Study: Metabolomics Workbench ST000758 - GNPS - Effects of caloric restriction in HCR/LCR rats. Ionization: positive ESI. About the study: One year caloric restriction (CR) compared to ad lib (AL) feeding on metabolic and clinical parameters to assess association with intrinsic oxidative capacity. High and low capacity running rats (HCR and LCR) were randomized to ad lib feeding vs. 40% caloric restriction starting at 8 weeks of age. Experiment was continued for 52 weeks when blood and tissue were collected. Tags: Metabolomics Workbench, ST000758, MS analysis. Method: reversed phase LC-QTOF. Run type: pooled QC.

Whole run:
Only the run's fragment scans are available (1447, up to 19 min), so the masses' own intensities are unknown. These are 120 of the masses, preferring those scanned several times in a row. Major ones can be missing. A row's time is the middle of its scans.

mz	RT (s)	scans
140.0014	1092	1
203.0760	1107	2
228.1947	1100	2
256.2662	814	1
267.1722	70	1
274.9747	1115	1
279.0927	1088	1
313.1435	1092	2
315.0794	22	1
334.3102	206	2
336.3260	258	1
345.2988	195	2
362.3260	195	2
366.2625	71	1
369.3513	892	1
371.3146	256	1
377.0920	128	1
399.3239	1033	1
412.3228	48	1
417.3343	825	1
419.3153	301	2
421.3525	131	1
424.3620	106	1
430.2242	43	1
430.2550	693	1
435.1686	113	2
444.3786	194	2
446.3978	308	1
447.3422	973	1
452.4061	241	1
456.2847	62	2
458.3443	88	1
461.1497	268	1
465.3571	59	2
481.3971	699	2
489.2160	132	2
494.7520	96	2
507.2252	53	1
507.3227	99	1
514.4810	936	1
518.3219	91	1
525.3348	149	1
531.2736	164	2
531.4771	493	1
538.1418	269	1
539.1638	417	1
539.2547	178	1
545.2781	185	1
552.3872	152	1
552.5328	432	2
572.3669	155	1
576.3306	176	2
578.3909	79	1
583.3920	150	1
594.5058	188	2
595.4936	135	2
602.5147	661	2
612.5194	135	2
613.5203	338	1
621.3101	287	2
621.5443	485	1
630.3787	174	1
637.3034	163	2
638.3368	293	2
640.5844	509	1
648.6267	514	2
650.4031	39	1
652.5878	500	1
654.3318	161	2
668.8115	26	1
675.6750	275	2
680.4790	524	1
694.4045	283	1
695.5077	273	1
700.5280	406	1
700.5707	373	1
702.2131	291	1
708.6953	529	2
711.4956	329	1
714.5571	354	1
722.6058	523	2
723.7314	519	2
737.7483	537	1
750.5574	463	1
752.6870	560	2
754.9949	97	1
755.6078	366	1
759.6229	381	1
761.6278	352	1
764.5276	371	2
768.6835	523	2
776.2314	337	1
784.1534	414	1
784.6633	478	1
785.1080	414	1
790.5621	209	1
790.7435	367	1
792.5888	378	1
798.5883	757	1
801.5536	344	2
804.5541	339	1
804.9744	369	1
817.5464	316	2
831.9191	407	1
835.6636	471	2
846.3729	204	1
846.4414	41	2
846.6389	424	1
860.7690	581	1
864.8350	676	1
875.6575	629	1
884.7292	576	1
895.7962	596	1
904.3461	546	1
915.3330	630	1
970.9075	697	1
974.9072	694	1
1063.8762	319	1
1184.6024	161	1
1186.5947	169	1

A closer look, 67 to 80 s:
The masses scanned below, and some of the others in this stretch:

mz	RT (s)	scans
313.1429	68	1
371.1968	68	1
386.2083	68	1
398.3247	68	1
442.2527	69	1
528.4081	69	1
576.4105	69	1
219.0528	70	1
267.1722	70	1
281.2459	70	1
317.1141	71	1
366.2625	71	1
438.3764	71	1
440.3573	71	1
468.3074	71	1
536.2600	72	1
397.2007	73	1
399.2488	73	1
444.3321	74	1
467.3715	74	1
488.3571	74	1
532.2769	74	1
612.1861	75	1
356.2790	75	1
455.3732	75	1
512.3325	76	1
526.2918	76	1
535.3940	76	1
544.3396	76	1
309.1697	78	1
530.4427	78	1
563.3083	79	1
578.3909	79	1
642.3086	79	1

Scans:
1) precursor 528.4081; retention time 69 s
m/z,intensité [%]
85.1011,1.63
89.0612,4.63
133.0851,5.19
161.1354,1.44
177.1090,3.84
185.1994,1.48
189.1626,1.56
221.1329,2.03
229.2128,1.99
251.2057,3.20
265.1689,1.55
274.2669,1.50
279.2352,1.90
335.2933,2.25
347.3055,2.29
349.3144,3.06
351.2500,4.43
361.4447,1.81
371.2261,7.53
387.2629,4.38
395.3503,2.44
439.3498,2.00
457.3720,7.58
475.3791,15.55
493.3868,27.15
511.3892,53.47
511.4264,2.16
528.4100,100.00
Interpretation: Best ion formula, uncertain: C26H58NO9+. A better scan would help confirm this.

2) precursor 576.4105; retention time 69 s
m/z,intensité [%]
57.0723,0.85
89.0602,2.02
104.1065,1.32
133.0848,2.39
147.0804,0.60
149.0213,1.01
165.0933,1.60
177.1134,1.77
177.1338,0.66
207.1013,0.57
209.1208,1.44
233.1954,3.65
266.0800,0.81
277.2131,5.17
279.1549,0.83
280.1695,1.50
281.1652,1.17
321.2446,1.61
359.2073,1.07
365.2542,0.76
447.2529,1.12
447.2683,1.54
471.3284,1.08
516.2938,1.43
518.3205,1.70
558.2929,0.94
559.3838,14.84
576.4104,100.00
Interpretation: [M+NH4]+ of C30H54O9; best candidate, uncertain: Anapoe-X-114, CC(C)(C)CC(C)(C)c1ccc(OCCOCCOCCOCCOCCOCCOCCOCCO)cc1. A better scan would help confirm this. Confidence 0.56.
Structure candidates for C30H54O9 [M+NH4]+, most likely first:
- Anapoe-X-114, CC(C)(C)CC(C)(C)c1ccc(OCCOCCOCCOCCOCCOCCOCCOCCO)cc1, p=56%
- CCCCCCCCc1ccc(OCCOCCOCCOCCOCCOCCOCCOCCO)cc1, p=4%
- something else, p=40%
Fragment ions:
- 89.0602 C4H9O2+
- 147.0804 C10H11O+
- 177.1134 C8H17O4+
- 280.1695 C19H22NO+
- 359.2073 C18H31O7+
- 365.2542 C18H37O7+
- 559.3838 C30H55O9+ loss of NH3
- 576.4104 C30H58NO9+ precursor

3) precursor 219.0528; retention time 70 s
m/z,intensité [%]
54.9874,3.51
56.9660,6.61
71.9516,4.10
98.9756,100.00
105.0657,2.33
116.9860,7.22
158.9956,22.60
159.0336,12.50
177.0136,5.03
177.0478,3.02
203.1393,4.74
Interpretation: Reads as metal adduct ion. Confidence 0.60.

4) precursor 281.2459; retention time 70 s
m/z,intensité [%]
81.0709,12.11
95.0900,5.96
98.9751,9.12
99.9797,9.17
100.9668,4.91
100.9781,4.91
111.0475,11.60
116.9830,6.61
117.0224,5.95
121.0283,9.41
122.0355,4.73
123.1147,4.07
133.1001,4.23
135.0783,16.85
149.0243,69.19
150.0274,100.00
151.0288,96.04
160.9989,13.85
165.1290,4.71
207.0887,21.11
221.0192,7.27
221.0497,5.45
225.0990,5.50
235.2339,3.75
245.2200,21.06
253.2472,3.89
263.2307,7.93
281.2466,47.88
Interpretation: Best ion formula, uncertain: C18H33O2+. A better scan would help confirm this. Some main peaks are unassigned, so the spectrum may be mixed.

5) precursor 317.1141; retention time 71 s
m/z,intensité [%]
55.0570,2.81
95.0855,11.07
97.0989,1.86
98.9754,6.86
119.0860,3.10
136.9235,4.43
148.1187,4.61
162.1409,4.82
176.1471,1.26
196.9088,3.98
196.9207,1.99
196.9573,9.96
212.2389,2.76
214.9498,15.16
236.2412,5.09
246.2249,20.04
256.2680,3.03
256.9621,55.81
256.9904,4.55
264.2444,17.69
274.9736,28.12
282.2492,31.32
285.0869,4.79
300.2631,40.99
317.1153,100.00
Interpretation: Low-mass fragments fit 119.0860 C9H11+, 95.0855 C7H11+.

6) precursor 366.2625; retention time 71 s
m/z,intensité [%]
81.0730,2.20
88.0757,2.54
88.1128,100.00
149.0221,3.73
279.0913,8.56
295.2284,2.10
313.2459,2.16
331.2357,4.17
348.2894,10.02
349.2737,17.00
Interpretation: Ranked ion formulas (unconfirmed): C21H36NO4+, score 0.40. Low-mass fragments fit 88.1128 C5H14N+.

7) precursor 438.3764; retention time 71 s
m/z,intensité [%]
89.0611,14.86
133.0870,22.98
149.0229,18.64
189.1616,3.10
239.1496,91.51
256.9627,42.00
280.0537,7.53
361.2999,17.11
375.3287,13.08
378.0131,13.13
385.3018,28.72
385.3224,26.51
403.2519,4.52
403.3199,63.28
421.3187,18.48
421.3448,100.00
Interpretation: Best ion formula, uncertain: C23H52NO6+. A better scan would help confirm this.

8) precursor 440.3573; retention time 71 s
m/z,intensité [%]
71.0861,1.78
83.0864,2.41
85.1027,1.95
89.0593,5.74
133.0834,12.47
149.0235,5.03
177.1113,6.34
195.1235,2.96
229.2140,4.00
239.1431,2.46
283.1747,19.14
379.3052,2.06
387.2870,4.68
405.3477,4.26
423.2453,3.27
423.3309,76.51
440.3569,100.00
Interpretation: Tentatively CCCCCCCCCCOCCOCCOCCOCCOCCOCCO or a related isomer (C22H46O7, [M+NH4]+). Confidence 0.58. Class: Organooxygen compounds.
Fragment ions:
- 89.0593 C4H9O2+
- 177.1113 C8H17O4+
- 283.1747 C12H27O7+ loss of C10H23N
- 423.3309 C22H47O7+ loss of NH3
- 440.3569 C22H50NO7+ precursor

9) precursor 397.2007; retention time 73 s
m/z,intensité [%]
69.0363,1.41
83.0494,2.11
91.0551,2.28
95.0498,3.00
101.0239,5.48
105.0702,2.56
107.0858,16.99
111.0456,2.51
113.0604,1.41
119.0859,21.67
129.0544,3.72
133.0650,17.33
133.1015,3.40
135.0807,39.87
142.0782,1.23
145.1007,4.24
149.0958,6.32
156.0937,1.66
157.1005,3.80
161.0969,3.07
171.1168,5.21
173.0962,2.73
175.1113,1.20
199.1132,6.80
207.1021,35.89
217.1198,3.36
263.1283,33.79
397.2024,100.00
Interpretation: Best ion formula, uncertain: C24H29O5+. Confidence 0.58.
Structure candidates for C24H30O6 [M+H-H2O]+, most likely first:
- Dimethyldibenzylidene sorbitol, Cc1ccc(C2OC3COC(c4ccc(C)c(C)c4)OC3C(C(O)CO)O2)cc1C, p=10%
- Cc1cc(C)cc(C2OC3COC(c4cc(C)cc(C)c4)OC3C(C(O)CO)O2)c1, p=3%
- something else, p=87%
Fragment ions:
- 83.0494 C5H7O+
- 91.0551 C7H7+
- 95.0498 C6H7O+
- 101.0239 C4H5O3+
- 105.0702 C8H9+
- 107.0858 C8H11+
- 119.0859 C9H11+
- 129.0544 C6H9O3+
- 133.0650 C9H9O+
- 133.1015 C10H13+
- 135.0807 C9H11O+
- 145.1007 C11H13+
- 149.0958 C10H13O+
- 157.1005 C12H13+
- 161.0969 C11H13O+
- 171.1168 C13H15+
- 173.0962 C12H13O+
- 199.1132 C14H15O+ loss of C10H14O4
- 207.1021 C12H15O3+ loss of C12H14O2
- 263.1283 C15H19O4+ loss of C9H10O
- 397.2024 C24H29O5+ precursor

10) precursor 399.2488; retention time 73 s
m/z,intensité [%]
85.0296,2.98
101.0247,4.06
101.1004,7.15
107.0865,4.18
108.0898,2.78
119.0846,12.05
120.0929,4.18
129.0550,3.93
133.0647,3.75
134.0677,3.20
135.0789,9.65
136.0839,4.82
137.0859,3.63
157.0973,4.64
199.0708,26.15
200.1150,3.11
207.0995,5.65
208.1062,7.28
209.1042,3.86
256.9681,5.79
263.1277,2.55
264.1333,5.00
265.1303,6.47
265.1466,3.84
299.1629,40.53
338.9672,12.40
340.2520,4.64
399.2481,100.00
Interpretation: Low-mass fragments fit 107.0865 C8H11+, 85.0296 C4H5O2+.

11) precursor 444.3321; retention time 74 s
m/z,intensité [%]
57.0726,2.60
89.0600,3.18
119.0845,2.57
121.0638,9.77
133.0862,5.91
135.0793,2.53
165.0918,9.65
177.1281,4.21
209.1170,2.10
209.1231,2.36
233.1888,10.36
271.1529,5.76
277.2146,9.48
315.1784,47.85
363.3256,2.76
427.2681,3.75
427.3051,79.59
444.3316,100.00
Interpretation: Likely CC(C)(C)CC(C)(C)c1ccc(OCCOCCOCCOCCOCCO)cc1 (C24H42O6, [M+NH4]+). Confidence 0.73. Class: Benzene and substituted derivatives.
Structure candidates for C24H42O6 [M+NH4]+, most likely first:
- CC(C)(C)CC(C)(C)c1ccc(OCCOCCOCCOCCOCCO)cc1, p=73%
- CCCCCC(C)(C)c1ccc(OCCOCCOCCOCCOCCO)cc1, p=5%
- something else, p=22%
Fragment ions:
- 165.0918 C10H13O2+
- 177.1281 C12H17O+
- 233.1888 C16H25O+
- 271.1529 C14H23O5+ loss of C10H23NO
- 427.3051 C24H43O6+ loss of NH3
- 444.3316 C24H46NO6+ precursor

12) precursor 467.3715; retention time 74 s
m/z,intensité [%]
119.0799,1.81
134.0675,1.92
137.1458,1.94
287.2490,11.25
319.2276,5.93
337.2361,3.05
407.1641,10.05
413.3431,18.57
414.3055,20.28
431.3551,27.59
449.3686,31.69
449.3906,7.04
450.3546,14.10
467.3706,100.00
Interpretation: Best ion formula, uncertain: C28H51O5+. A better scan would help confirm this.

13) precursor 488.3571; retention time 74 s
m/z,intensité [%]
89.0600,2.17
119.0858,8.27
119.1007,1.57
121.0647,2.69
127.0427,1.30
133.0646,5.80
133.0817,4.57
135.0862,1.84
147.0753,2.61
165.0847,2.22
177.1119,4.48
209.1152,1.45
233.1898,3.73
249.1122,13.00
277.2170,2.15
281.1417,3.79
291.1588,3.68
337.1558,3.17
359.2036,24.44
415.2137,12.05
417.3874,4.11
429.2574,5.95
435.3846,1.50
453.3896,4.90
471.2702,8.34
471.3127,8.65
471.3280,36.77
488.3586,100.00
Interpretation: Ion formula C26H50NO7+; adduct and structure open. A better scan would help confirm this.

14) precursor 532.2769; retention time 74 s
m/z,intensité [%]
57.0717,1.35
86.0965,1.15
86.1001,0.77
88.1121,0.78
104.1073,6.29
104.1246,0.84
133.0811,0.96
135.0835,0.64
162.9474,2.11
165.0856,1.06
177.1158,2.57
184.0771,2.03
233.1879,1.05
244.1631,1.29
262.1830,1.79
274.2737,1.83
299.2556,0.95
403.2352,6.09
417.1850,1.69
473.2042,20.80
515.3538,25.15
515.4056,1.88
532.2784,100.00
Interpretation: Neutral losses: C3H9N to 473.2042, C5H7NO3 to 403.2352. Low-mass fragments fit 104.1073 C5H14NO+. Commonly read as 104.1073 (choline), though other structures fit.

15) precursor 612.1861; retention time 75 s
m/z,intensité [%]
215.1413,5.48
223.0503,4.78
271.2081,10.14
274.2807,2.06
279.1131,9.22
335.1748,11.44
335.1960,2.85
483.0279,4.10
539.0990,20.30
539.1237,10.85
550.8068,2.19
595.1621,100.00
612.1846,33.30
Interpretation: Ranked ion formulas (unconfirmed): C22H34N3O17+, score 0.59. Under C22H34N3O17+: fragments: 595.1621 C22H31N2O17+, 539.1237 C20H27O17+, 539.0990 C18H23N2O17+, 335.1748 C21H23N2O2+, 279.1131 C17H15N2O2+, 223.0503 C13H7N2O2+. Neutral losses: NH3 to 595.1621.

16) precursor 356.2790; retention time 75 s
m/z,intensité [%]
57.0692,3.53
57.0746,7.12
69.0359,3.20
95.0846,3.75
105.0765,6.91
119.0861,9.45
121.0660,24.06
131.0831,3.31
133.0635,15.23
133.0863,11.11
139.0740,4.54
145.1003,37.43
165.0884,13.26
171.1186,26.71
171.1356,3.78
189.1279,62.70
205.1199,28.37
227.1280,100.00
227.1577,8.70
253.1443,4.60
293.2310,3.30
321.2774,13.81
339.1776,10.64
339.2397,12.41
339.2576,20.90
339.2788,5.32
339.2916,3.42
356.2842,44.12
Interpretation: Best ion formula, uncertain: C20H38NO4+. A better scan would help confirm this. Confidence 0.79.
Fragment ions:
- 119.0861 C9H11+
- 121.0660 C8H9O+
- 189.1279 C13H17O+
- 227.1280 C12H19O4+ loss of C8H19N
- 356.2842 C20H38NO4+ precursor

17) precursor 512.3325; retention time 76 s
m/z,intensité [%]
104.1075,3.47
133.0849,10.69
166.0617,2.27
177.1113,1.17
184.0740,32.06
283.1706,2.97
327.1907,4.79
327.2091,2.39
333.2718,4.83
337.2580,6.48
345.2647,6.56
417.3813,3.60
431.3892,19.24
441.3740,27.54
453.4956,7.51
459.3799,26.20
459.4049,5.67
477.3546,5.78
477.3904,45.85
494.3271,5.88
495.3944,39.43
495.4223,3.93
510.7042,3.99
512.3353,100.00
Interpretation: Best ion formula, uncertain: C24H51NO8P+.

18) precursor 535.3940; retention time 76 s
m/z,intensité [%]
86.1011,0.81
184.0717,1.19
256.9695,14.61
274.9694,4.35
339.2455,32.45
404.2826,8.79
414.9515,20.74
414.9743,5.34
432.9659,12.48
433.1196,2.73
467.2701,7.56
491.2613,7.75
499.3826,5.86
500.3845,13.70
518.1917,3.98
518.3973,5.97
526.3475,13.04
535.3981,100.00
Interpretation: Best ion formula, uncertain: C30H56NaO6+. This ion alone may not settle the call.

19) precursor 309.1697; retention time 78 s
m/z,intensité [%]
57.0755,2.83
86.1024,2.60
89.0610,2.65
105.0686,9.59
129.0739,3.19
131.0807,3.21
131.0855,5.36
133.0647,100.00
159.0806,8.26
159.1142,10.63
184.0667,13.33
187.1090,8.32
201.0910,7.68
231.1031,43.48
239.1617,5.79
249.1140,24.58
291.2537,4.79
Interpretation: Best ion formula, uncertain: C17H25O5+. A better scan would help confirm this. Confidence 0.73.
Fragment ions:
- 131.0855 C10H11+ loss of C7H14O5
- 133.0647 C9H9O+ loss of C8H16O4
- 159.0806 C11H11O+ loss of C6H14O4
- 231.1031 C14H15O3+
- 249.1140 C14H17O4+ loss of C3H8O

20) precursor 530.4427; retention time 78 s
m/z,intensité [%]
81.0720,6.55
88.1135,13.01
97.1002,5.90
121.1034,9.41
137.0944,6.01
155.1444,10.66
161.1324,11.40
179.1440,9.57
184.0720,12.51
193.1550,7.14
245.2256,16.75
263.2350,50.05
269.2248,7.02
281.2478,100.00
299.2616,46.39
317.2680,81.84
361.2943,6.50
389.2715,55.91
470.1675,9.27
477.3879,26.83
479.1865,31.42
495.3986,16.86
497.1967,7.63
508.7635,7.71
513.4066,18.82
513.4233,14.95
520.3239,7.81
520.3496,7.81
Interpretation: Best ion formula, uncertain: C30H60NO6+. A better scan would help confirm this.

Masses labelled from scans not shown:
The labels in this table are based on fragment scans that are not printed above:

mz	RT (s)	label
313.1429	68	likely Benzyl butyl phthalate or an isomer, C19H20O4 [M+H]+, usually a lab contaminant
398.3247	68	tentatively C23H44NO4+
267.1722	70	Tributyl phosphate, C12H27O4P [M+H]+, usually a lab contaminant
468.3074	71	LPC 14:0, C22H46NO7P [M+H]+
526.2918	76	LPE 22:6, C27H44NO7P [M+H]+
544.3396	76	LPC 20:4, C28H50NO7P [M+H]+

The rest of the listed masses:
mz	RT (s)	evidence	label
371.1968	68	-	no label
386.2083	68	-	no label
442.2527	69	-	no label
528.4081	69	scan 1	tentatively C26H58NO9+
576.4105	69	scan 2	tentatively Anapoe-X-114, C30H54O9 [M+NH4]+, usually a lab contaminant
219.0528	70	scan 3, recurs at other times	probably a metal adduct ion (perhaps background, or a peak's tail)
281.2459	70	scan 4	tentatively C18H33O2+ (the spectrum may be mixed)
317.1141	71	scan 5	no label
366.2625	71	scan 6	no label
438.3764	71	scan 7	tentatively C23H52NO6+
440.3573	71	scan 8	tentatively CCCCCCCCCCOCCOCCOCCOCCOCCOCCO or an isomer, C22H46O7 [M+NH4]+, usually a lab contaminant
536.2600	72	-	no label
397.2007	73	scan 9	tentatively C24H29O5+
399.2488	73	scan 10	no label
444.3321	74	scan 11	likely CC(C)(C)CC(C)(C)c1ccc(OCCOCCOCCOCCOCCO)cc1, C24H42O6 [M+NH4]+, usually a lab contaminant
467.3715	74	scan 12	tentatively C28H51O5+
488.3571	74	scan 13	probably C26H50NO7+
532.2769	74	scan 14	no label
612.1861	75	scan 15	no label
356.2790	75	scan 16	tentatively C20H38NO4+
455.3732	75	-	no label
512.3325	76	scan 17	tentatively C24H51NO8P+
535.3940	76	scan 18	tentatively C30H56NaO6+
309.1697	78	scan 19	tentatively C17H25O5+
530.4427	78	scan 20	tentatively C30H60NO6+
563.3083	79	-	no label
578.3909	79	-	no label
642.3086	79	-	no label